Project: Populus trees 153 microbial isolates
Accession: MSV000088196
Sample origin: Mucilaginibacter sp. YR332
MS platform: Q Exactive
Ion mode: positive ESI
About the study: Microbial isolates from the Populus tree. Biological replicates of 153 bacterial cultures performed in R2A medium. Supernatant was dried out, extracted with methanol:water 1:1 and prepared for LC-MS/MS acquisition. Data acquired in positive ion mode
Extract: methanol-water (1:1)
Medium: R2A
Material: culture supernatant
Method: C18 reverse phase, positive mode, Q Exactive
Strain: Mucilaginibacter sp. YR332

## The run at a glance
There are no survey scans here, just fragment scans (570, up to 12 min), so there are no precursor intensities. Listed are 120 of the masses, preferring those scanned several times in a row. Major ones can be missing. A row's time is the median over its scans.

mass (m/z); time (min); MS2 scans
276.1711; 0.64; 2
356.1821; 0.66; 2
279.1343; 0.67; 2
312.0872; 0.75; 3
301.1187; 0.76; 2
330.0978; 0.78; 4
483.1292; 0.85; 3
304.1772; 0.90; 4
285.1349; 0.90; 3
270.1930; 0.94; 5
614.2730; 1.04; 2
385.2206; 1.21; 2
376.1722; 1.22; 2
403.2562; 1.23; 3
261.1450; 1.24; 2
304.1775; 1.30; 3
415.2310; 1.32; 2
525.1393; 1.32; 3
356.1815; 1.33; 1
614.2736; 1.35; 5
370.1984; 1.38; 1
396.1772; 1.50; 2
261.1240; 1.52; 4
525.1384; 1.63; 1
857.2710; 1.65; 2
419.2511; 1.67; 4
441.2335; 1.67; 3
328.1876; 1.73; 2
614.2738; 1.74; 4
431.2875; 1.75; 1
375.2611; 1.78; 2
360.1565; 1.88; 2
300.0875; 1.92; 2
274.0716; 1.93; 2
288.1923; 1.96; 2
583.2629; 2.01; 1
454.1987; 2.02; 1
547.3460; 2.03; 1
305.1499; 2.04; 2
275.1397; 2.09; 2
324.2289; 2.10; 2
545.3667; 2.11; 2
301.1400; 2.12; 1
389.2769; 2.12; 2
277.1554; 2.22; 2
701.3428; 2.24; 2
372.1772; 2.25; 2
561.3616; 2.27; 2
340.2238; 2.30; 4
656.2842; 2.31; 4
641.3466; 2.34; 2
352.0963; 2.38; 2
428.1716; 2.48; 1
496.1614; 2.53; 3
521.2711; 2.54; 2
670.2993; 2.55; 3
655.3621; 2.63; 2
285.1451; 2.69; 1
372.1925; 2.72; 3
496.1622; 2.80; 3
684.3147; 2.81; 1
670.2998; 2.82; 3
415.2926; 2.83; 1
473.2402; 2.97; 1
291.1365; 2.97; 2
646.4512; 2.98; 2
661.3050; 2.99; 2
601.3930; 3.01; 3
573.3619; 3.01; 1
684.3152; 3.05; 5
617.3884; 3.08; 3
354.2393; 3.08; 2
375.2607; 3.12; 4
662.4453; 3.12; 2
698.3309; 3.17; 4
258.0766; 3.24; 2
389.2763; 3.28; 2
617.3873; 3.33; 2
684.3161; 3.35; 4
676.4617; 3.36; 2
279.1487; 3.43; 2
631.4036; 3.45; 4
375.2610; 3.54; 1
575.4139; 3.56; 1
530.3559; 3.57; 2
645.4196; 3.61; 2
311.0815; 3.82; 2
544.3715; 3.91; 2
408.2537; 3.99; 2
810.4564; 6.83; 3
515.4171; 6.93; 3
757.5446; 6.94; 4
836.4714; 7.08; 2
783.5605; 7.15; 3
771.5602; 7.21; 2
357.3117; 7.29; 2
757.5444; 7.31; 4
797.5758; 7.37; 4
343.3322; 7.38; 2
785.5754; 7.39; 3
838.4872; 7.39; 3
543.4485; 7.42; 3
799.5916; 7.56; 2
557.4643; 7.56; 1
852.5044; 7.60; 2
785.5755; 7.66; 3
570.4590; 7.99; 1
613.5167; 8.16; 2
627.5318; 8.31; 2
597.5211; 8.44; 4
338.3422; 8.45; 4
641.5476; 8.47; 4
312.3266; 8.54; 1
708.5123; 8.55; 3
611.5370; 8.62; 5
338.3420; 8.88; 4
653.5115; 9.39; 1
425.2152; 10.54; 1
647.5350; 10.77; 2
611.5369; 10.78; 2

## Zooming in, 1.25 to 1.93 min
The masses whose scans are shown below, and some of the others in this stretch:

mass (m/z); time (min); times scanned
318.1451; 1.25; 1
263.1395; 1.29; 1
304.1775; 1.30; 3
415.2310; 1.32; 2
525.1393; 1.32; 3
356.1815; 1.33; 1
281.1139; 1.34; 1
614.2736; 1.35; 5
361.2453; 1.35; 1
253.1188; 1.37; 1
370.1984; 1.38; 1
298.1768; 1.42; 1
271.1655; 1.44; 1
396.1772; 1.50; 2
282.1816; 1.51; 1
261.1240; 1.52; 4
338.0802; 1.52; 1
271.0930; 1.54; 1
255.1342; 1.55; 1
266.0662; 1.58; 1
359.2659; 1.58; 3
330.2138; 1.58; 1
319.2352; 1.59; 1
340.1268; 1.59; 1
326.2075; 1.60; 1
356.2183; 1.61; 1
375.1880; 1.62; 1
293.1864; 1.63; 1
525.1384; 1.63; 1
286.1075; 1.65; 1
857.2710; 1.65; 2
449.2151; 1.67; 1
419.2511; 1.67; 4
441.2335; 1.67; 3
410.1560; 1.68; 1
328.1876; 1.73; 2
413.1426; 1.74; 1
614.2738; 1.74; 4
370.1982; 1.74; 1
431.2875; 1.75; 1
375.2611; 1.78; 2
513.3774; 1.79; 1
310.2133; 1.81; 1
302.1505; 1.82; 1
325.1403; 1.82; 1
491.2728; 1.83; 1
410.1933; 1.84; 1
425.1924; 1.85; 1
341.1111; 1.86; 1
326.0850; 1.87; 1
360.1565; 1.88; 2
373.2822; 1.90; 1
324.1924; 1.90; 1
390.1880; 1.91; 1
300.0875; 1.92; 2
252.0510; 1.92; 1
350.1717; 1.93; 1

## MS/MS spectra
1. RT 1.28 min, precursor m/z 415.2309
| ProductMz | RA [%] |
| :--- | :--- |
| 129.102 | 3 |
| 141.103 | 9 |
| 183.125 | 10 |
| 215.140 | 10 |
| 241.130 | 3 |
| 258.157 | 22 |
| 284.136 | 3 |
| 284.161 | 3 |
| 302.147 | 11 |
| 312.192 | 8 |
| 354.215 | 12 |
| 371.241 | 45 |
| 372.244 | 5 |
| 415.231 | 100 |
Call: Neutral losses: CO2 to 371.241. Fragments with one fitting formula: 141.103 C7H13N2O+, 129.102 C6H13N2O+. Tentative formulas, best first: C17H31N6O6+, score 0.38. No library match.

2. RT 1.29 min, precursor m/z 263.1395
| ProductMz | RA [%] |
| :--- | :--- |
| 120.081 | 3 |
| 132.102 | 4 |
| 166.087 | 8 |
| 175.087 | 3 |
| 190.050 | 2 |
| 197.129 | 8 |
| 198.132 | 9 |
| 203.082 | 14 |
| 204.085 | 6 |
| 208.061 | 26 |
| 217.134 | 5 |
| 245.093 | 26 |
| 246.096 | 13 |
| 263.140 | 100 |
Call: Best ion formula, uncertain: C14H19N2O3+.

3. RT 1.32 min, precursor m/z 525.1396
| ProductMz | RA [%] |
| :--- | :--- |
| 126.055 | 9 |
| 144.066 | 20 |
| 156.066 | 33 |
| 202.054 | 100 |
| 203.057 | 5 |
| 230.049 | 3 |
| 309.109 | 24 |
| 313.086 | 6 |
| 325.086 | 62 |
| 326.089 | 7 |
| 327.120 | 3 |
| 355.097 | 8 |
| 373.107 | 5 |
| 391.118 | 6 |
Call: Fragments with one fitting formula: 156.066 C7H10NO3+, 144.066 C6H10NO3+, 126.055 C6H8NO2+. Formula: undetermined. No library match.

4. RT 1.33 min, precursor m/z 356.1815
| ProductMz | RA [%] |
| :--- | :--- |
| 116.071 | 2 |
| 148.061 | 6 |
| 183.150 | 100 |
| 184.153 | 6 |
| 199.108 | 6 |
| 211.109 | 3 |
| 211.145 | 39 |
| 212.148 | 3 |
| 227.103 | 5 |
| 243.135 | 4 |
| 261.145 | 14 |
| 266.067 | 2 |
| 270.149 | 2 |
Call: C16H26N3O6+; most likely C16H25N3O6 as [M+H]+. No structure assigned. A better scan would help confirm this. (p = 0.81).
Peaks: 148.061: C5H10NO4+ | 183.150: C10H19N2O+ | 199.108: C9H15N2O3+ | 211.145: C11H19N2O2+ | 227.103: C10H15N2O4+ | 243.135: C11H19N2O4+ | 261.145: C11H21N2O5+

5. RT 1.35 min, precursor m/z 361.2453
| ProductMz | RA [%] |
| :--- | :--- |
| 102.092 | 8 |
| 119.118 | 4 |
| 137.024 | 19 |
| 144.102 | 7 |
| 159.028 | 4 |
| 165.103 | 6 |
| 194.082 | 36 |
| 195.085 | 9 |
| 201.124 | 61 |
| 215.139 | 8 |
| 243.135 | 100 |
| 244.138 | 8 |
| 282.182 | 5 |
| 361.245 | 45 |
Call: C16H33N4O5+; most likely C16H32N4O5 as [M+H]+. No structure assigned. (p = 0.97). Class: Fatty Acyls.
Ranked candidates for C16H32N4O5 [M+H]+: CC(=O)N(O)CCCCCNC(=O)CCC(=O)N(O)CCCCCN: 0.50 | not listed: 0.50
Peaks: 102.092: C5H12NO+ | 119.118: C5H15N2O+ | 137.024: C7H5O3+ | 144.102: C7H14NO2+ | 165.103: C9H13N2O+ | 194.082: C10H12NO3+ | 201.124: C9H17N2O3+ | 215.139: C10H19N2O3+ | 243.135: C11H19N2O4+ | 282.182: C14H24N3O3+ | 361.245: C16H33N4O5+ precursor

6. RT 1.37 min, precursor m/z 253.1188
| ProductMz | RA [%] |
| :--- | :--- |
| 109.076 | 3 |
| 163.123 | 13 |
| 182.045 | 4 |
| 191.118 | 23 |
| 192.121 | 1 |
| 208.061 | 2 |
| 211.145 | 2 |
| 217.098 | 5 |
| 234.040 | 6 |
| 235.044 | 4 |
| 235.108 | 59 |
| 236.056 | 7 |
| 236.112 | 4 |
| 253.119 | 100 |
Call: C12H17N2O4+; most likely C12H16N2O4 as [M+H]+. No structure assigned. (p = 0.92).
Peaks: 109.076: C6H9N2+ | 163.123: C10H15N2+ | 182.045: C8H8NO4+ | 191.118: C11H15N2O+ | 217.098: C12H13N2O2+ | 235.108: C12H15N2O3+ | 253.119: C12H17N2O4+ precursor

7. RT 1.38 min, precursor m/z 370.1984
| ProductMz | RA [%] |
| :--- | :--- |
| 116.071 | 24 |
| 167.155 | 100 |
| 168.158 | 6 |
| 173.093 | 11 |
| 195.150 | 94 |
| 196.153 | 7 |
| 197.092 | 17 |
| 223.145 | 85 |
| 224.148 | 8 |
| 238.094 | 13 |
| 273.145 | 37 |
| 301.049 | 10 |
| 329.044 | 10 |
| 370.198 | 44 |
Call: Best ion formula, uncertain: C17H28N3O6+. (p = 0.61).
Peaks: 116.071: C5H10NO2+ | 167.155: C10H19N2+ | 173.093: C7H13N2O3+ | 195.150: C11H19N2O+ | 197.092: C9H13N2O3+ | 223.145: C12H19N2O2+ | 273.145: C12H21N2O5+ | 370.198: C17H28N3O6+ precursor

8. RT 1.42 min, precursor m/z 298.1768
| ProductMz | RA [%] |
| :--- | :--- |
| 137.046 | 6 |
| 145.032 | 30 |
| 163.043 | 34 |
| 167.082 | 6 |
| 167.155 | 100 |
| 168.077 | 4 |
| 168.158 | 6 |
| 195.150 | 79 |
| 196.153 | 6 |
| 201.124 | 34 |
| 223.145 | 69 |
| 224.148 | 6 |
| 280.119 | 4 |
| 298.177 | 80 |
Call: Best ion formula, uncertain: C14H24N3O4+. (p = 0.52).
Peaks: 167.082: C8H11N2O2+ | 167.155: C10H19N2+ | 168.077: C7H10N3O2+ | 195.150: C11H19N2O+ | 201.124: C9H17N2O3+ | 223.145: C12H19N2O2+ | 298.177: C14H24N3O4+ precursor

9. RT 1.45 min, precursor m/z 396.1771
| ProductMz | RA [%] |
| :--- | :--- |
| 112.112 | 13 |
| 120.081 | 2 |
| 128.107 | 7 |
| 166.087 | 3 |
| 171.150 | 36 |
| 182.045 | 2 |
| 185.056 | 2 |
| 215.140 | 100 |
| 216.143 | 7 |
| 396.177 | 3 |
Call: Best ion formula, uncertain: C18H26N3O7+. A better scan would help confirm this. (p = 0.69).
Ranked candidates for C18H25N3O7 [M+H]+: Val-Asp-Tyr, CC(C)C(N)C(=O)NC(CC(=O)O)C(=O)NC(Cc1ccc(O)cc1)C(=O)O: 0.11 | not listed: 0.89
Peaks: 112.112: C7H14N+ | 128.107: C7H14NO+ | 171.150: C9H19N2O+ | 215.140: C10H19N2O3+ | 396.177: C18H26N3O7+ precursor

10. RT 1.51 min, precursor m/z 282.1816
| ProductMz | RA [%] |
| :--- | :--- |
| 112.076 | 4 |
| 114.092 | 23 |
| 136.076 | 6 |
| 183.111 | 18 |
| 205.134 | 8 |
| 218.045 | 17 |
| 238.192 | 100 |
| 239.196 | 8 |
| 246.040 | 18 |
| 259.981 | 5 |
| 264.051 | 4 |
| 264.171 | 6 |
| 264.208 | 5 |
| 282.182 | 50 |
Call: Best ion formula, uncertain: C14H24N3O3+. (p = 0.61).
Peaks: 112.076: C6H10NO+ | 114.092: C6H12NO+ | 136.076: C8H10NO+ | 205.134: C12H17N2O+ | 238.192: C13H24N3O+ | 264.171: C14H22N3O2+ | 282.182: C14H24N3O3+ precursor

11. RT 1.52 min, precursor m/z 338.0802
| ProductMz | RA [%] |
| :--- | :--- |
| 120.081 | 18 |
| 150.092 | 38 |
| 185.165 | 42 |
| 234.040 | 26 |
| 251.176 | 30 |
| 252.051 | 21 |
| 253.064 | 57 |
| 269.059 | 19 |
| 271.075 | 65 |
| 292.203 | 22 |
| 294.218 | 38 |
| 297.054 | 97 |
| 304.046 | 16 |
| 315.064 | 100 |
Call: Fragments with one fitting formula: 150.092 C9H12NO+, 120.081 C8H10N+. Possible markers: 120.081 (phenylalanine immonium). Formula: undetermined. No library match.

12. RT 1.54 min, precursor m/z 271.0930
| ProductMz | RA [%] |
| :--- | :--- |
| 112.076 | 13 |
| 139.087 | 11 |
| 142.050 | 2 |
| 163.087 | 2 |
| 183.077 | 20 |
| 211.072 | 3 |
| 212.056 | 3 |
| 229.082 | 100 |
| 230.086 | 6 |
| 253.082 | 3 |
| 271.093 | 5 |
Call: C11H15N2O6+; most likely C11H14N2O6 as [M+H]+. No structure assigned. (p = 0.89). Class: Carboxylic acids and derivatives.
Peaks: 112.076: C6H10NO+ | 139.087: C7H11N2O+ | 183.077: C8H11N2O3+ | 229.082: C9H13N2O5+ | 271.093: C11H15N2O6+ precursor

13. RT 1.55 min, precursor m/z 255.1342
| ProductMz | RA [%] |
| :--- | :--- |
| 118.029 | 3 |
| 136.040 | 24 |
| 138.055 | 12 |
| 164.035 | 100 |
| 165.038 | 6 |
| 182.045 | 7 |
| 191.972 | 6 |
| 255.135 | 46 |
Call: Best ion formula, uncertain: C12H19N2O4+. Some main peaks are unassigned, so the spectrum may be mixed.

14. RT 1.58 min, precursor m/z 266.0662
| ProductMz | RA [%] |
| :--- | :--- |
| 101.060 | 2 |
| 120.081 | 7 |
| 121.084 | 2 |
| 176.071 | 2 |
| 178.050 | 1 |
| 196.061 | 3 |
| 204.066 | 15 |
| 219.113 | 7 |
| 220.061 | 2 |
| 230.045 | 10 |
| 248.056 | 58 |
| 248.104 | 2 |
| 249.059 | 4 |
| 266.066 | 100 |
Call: C12H12NO6+; most likely C12H11NO6 as [M+H]+. No structure assigned. (p = 0.72).
Peaks: 120.081: C8H10N+ | 196.061: C9H10NO4+ | 204.066: C11H10NO3+ | 230.045: C12H8NO4+ | 248.056: C12H10NO5+ | 266.066: C12H12NO6+ precursor

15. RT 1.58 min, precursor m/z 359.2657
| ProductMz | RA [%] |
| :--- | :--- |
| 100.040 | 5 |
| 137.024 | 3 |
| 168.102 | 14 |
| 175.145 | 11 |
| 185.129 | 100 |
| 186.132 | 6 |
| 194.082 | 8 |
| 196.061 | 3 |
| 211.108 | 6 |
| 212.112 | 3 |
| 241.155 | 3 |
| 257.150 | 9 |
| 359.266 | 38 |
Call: Best ion formula, uncertain: C17H35N4O4+. (p = 0.53).
Peaks: 100.040: C4H6NO2+ | 168.102: C9H14NO2+ | 175.145: C8H19N2O2+ | 185.129: C9H17N2O2+ | 194.082: C10H12NO3+ | 257.150: C12H21N2O4+ | 359.266: C17H35N4O4+ precursor

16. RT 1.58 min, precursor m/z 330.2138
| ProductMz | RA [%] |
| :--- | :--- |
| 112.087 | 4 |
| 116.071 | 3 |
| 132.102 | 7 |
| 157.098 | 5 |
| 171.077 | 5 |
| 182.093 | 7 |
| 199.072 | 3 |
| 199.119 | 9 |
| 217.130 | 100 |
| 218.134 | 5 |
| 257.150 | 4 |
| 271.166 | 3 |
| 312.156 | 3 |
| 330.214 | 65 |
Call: Best ion formula, uncertain: C14H28N5O4+. (p = 0.77).
Peaks: 132.102: C6H14NO2+ | 157.098: C7H13N2O2+ | 171.077: C7H11N2O3+ | 182.093: C8H12N3O2+ | 199.119: C8H15N4O2+ | 217.130: C8H17N4O3+ | 257.150: C12H21N2O4+ | 330.214: C14H28N5O4+ precursor

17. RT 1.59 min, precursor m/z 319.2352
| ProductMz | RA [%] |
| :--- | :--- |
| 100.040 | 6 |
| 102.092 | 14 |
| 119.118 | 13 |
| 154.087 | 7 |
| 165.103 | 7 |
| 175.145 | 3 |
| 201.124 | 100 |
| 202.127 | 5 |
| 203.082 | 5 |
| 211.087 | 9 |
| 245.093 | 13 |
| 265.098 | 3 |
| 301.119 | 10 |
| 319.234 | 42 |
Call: C14H31N4O4+; most likely C14H30N4O4 as [M+H]+. No structure assigned. (p = 0.87).
Ranked candidates for C14H30N4O4 [M+H]+: NCCCCCN(O)C(=O)CCC(=O)NCCCCCNO (in silico): 0.15 | NCCCCCN(O)C(=O)CCC(=O)N(O)CCCCCN (in silico): 0.06 | not listed: 0.79
Peaks: 100.040: C4H6NO2+ | 102.092: C5H12NO+ | 119.118: C5H15N2O+ | 154.087: C8H12NO2+ | 165.103: C9H13N2O+ | 201.124: C9H17N2O3+ | 319.234: C14H31N4O4+ precursor

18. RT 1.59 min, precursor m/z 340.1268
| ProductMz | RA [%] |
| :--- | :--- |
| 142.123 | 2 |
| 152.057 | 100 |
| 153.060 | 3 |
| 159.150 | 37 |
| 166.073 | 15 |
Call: Fragments with one fitting formula: 166.073 C6H8N5O+, 159.150 C8H19N2O+. Formula: undetermined. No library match.

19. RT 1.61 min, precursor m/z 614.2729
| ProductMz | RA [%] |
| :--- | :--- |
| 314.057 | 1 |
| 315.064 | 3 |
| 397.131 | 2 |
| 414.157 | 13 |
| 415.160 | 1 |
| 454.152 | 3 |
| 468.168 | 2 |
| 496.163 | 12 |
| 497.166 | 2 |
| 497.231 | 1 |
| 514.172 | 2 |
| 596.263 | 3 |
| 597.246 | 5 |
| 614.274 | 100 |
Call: Neutral losses: NH3 to 597.246, H2O to 596.263. Formula: undetermined. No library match.

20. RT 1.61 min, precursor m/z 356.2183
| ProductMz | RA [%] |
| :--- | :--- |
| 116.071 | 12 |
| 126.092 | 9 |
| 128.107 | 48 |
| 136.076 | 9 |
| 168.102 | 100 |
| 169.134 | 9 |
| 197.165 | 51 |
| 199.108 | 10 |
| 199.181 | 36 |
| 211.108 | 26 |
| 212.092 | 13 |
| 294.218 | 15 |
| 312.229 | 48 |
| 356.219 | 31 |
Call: C17H30N3O5+; most likely C17H29N3O5 as [M+H]+. No structure assigned. (p = 0.75).
Peaks: 116.071: C5H10NO2+ | 126.092: C7H12NO+ | 128.107: C7H14NO+ | 136.076: C8H10NO+ | 168.102: C9H14NO2+ | 169.134: C9H17N2O+ | 197.165: C11H21N2O+ | 199.108: C9H15N2O3+ | 199.181: C11H23N2O+ | 211.108: C10H15N2O3+ | 212.092: C10H14NO4+ | 294.218: C16H28N3O2+ | 312.229: C16H30N3O3+ | 356.219: C17H30N3O5+ precursor

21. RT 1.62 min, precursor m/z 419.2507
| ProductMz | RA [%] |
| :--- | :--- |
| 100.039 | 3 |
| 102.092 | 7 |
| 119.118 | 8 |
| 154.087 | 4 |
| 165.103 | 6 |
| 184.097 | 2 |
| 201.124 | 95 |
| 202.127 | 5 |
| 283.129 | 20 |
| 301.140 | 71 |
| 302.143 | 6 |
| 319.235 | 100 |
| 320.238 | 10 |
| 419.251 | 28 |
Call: Tentatively bisucaberin B, NCCCCCN(O)C(=O)CCC(=O)NCCCCCN(O)C(=O)CCC(=O)O (C18H34N4O7, [M+H]+). (p = 0.60). Class: Fatty Acyls.
Ranked candidates for C18H34N4O7 [M+H]+: bisucaberin B, NCCCCCN(O)C(=O)CCC(=O)NCCCCCN(O)C(=O)CCC(=O)O: 0.60 | not listed: 0.40
Peaks: 102.092: C5H12NO+ | 119.118: C5H15N2O+ | 154.087: C8H12NO2+ | 165.103: C9H13N2O+ | 201.124: C9H17N2O3+ | 301.140: C13H21N2O6+ | 319.235: C14H31N4O4+ | 419.251: C18H35N4O7+ precursor

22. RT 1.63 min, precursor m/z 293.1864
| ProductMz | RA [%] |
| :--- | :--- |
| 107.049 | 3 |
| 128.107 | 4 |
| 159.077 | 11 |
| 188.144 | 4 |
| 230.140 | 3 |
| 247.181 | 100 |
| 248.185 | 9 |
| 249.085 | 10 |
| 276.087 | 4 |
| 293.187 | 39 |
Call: C16H25N2O3+; most likely C16H24N2O3 as [M+H]+. No structure assigned. (p = 0.79).
Peaks: 159.077: C6H11N2O3+ | 247.181: C15H23N2O+ | 293.187: C16H25N2O3+ precursor

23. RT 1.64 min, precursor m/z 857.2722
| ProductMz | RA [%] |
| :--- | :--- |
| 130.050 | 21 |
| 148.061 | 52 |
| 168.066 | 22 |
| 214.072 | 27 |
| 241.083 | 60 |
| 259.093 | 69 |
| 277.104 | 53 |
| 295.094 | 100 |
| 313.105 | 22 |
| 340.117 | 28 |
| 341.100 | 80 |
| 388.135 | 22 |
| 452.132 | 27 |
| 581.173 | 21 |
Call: Fragments with one fitting formula: 168.066 C8H10NO3+, 148.061 C5H10NO4+, 130.050 C5H8NO3+. Formula: undetermined. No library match.

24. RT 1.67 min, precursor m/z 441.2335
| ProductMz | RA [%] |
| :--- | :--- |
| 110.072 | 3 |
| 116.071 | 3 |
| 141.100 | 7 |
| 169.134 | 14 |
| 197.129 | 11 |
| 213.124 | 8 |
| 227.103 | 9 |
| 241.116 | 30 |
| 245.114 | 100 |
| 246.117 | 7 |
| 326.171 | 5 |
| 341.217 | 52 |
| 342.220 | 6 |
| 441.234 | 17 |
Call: Elutes with scan 21, and the two masses fit one molecule, C18H34N4O7, as [M+H]+ there and [M+Na]+ here. Going by this scan only: C20H33N4O7+; most likely C20H32N4O7 as [M+H]+. No structure assigned. A better scan would help confirm this. (p = 0.93).
Peaks: 169.134: C9H17N2O+ | 197.129: C10H17N2O2+ | 213.124: C10H17N2O3+ | 227.103: C10H15N2O4+ | 245.114: C10H17N2O5+ | 326.171: C15H24N3O5+ | 441.234: C20H33N4O7+ precursor

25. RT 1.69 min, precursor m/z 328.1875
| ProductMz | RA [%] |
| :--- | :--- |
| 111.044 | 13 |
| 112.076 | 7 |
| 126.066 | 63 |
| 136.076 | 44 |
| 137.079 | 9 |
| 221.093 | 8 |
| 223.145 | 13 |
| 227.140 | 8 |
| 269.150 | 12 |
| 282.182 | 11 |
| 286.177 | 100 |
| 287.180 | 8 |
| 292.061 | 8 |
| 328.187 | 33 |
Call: C15H26N3O5+; most likely C15H25N3O5 as [M+H]+. No structure assigned. (p = 0.74).
Peaks: 111.044: C6H7O2+ | 112.076: C6H10NO+ | 126.066: C5H8N3O+ | 136.076: C8H10NO+ | 223.145: C12H19N2O2+ | 227.140: C11H19N2O3+ | 269.150: C13H21N2O4+ | 282.182: C14H24N3O3+ | 286.177: C13H24N3O4+ | 328.187: C15H26N3O5+ precursor

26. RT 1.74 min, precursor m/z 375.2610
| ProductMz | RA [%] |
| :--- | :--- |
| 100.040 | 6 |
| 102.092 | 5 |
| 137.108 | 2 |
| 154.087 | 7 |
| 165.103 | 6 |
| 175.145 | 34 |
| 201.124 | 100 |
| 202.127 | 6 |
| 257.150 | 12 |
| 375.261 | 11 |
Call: C17H35N4O5+; most likely C17H34N4O5 as [M+H]+. No structure assigned. (p = 0.98).
Ranked candidates for C17H34N4O5 [M+H]+: CCC(=O)N(O)CCCCCNC(=O)CCC(=O)N(O)CCCCCN (in silico): 0.19 | not listed: 0.81
Peaks: 100.040: C4H6NO2+ | 102.092: C5H12NO+ | 154.087: C8H12NO2+ | 165.103: C9H13N2O+ | 175.145: C8H19N2O2+ | 201.124: C9H17N2O3+ | 257.150: C12H21N2O4+ | 375.261: C17H35N4O5+ precursor

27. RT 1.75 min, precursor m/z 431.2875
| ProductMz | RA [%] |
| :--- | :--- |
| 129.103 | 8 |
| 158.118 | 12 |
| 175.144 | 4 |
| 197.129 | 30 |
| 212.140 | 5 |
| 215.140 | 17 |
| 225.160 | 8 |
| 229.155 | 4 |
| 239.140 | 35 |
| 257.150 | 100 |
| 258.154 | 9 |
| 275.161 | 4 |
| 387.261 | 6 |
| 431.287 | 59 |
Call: Best ion formula, uncertain: C20H39N4O6+. (p = 0.68).
Peaks: 129.103: C6H13N2O+ | 158.118: C8H16NO2+ | 175.144: C8H19N2O2+ | 197.129: C10H17N2O2+ | 212.140: C10H18N3O2+ | 215.140: C10H19N2O3+ | 225.160: C12H21N2O2+ | 229.155: C11H21N2O3+ | 239.140: C12H19N2O3+ | 257.150: C12H21N2O4+ | 275.161: C12H23N2O5+ | 387.261: C18H35N4O5+ | 431.287: C20H39N4O6+ precursor

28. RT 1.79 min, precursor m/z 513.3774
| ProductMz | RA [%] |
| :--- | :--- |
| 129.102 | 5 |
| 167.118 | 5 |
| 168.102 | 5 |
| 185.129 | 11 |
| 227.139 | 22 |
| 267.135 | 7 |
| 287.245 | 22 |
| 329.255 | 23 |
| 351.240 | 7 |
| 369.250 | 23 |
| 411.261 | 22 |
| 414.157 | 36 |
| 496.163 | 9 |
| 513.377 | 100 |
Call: The ion is C25H49N6O5+. (p = 0.99). Class: Carboxylic acids and derivatives.
Peaks: 129.102: C6H13N2O+ | 167.118: C9H15N2O+ | 168.102: C9H14NO2+ | 185.129: C9H17N2O2+ | 227.139: C11H19N2O3+ | 287.245: C14H31N4O2+ | 329.255: C16H33N4O3+ | 351.240: C18H31N4O3+ | 369.250: C18H33N4O4+ | 411.261: C20H35N4O5+ | 513.377: C25H49N6O5+ precursor

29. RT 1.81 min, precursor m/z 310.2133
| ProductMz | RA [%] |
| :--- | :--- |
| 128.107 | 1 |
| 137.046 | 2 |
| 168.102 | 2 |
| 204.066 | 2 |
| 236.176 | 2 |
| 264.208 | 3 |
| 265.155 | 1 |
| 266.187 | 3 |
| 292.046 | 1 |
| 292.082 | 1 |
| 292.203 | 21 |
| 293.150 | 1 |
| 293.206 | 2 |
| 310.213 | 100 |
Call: The ion is C16H28N3O3+. (p = 0.95).
Peaks: 128.107: C7H14NO+ | 168.102: C9H14NO2+ | 236.176: C13H22N3O+ | 264.208: C15H26N3O+ | 266.187: C14H24N3O2+ | 292.203: C16H26N3O2+ | 310.213: C16H28N3O3+ precursor

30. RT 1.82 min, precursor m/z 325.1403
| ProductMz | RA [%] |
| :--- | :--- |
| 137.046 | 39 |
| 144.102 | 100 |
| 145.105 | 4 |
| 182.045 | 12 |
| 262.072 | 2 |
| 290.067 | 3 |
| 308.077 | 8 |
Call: Best ion formula, uncertain: C15H21N2O6+. A better scan would help confirm this. (p = 0.64).
Peaks: 144.102: C7H14NO2+ | 182.045: C8H8NO4+

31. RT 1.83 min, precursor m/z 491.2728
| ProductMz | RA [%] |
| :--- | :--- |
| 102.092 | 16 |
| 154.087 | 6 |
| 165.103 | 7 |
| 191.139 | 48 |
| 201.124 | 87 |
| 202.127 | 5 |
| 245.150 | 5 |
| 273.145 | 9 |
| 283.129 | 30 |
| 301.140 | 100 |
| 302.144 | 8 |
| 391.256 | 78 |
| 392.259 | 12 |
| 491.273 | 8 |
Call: C21H39N4O9+; most likely C21H38N4O9 as [M+H]+. No structure assigned. (p = 0.95). Class: Fatty Acyls.
Peaks: 102.092: C5H12NO+ | 154.087: C8H12NO2+ | 165.103: C9H13N2O+ | 191.139: C8H19N2O3+ | 201.124: C9H17N2O3+ | 245.150: C11H21N2O4+ | 273.145: C12H21N2O5+ | 283.129: C13H19N2O5+ | 301.140: C13H21N2O6+ | 391.256: C17H35N4O6+ | 491.273: C21H39N4O9+ precursor

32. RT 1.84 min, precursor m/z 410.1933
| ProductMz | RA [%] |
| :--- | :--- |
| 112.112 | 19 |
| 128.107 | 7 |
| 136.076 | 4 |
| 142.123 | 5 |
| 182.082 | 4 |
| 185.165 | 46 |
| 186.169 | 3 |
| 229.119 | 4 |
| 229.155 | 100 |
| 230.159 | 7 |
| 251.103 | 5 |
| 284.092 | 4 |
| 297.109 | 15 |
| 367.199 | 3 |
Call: Best ion formula, uncertain: C19H28N3O7+. A better scan would help confirm this. (p = 0.63).
Peaks: 112.112: C7H14N+ | 128.107: C7H14NO+ | 142.123: C8H16NO+ | 185.165: C10H21N2O+ | 229.155: C11H21N2O3+ | 251.103: C12H15N2O4+ | 297.109: C13H17N2O6+

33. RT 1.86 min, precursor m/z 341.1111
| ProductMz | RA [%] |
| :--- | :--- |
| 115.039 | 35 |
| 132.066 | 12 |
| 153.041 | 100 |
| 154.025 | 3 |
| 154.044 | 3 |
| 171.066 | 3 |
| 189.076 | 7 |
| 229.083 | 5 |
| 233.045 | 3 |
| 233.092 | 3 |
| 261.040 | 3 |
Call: Fragments with one fitting formula: 132.066 C5H10NO3+, 115.039 C5H7O3+. Formula: undetermined. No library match.

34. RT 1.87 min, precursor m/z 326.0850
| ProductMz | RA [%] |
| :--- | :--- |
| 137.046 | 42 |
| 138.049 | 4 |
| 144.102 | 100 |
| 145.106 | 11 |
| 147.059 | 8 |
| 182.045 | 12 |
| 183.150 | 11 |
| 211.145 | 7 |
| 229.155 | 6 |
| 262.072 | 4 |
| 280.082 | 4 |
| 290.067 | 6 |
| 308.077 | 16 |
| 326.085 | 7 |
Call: Fragments with one fitting formula: 144.102 C7H14NO2+, 137.046 C5H5N4O+. Formula: undetermined. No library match.

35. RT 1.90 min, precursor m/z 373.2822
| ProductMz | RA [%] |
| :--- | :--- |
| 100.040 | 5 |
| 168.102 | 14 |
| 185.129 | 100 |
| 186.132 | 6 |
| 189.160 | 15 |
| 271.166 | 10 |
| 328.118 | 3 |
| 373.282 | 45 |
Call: Fragments with one fitting formula: 168.102 C9H14NO2+. Tentative formulas, best first: C18H37N4O4+, score 0.10. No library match.

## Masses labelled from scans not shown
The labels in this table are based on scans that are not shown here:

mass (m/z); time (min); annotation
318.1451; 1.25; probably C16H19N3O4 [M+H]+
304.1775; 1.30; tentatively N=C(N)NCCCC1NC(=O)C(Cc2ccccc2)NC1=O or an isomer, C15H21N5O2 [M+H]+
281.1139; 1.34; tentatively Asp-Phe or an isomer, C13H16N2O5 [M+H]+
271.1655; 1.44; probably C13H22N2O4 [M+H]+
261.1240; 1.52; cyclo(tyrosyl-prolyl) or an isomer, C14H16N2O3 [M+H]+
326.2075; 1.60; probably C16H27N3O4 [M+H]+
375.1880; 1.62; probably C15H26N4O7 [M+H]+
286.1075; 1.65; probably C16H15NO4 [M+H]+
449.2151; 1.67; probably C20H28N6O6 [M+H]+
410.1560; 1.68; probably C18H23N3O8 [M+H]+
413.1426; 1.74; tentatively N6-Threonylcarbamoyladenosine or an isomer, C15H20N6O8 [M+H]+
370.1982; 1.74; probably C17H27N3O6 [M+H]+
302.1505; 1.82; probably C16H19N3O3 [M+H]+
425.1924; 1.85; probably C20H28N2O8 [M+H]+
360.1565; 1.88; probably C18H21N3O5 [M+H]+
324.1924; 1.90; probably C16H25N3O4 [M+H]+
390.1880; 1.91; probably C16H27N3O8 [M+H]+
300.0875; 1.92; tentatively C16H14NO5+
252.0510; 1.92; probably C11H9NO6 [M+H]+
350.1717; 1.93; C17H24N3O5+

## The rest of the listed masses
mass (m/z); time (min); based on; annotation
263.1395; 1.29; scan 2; tentatively C14H19N2O3+
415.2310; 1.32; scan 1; unknown
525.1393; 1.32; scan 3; unknown
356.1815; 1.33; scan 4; probably C16H25N3O6 [M+H]+
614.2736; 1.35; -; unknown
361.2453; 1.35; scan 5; probably C16H32N4O5 [M+H]+
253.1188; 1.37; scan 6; probably C12H16N2O4 [M+H]+
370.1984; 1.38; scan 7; tentatively C17H28N3O6+
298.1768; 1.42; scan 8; tentatively C14H24N3O4+
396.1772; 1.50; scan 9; tentatively C18H26N3O7+
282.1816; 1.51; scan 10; tentatively C14H24N3O3+
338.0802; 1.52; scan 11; unknown
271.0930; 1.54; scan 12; probably C11H14N2O6 [M+H]+
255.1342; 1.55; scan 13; tentatively C12H19N2O4+ (the spectrum may be mixed)
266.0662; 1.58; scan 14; probably C12H11NO6 [M+H]+
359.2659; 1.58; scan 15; tentatively C17H35N4O4+
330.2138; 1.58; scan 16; tentatively C14H28N5O4+
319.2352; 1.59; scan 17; probably C14H30N4O4 [M+H]+
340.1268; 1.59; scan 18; unknown
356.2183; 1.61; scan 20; probably C17H29N3O5 [M+H]+
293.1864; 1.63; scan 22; probably C16H24N2O3 [M+H]+
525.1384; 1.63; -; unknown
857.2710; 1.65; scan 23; unknown
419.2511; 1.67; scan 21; tentatively bisucaberin B, C18H34N4O7 [M+H]+
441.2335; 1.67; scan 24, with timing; probably C20H32N4O7 [M+H]+, though it may just be [M+Na]+ of the molecule that gives 419.2511 (tentatively bisucaberin B)
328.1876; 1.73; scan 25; probably C15H25N3O5 [M+H]+
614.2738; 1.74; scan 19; unknown
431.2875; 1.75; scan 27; tentatively C20H39N4O6+
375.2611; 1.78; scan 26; probably C17H34N4O5 [M+H]+
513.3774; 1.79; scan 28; C25H49N6O5+
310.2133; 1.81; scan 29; C16H28N3O3+
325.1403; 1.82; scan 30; tentatively C15H21N2O6+
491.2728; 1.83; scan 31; probably C21H38N4O9 [M+H]+
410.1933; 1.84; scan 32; tentatively C19H28N3O7+
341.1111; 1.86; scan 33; unknown
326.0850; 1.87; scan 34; unknown
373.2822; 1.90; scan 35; unknown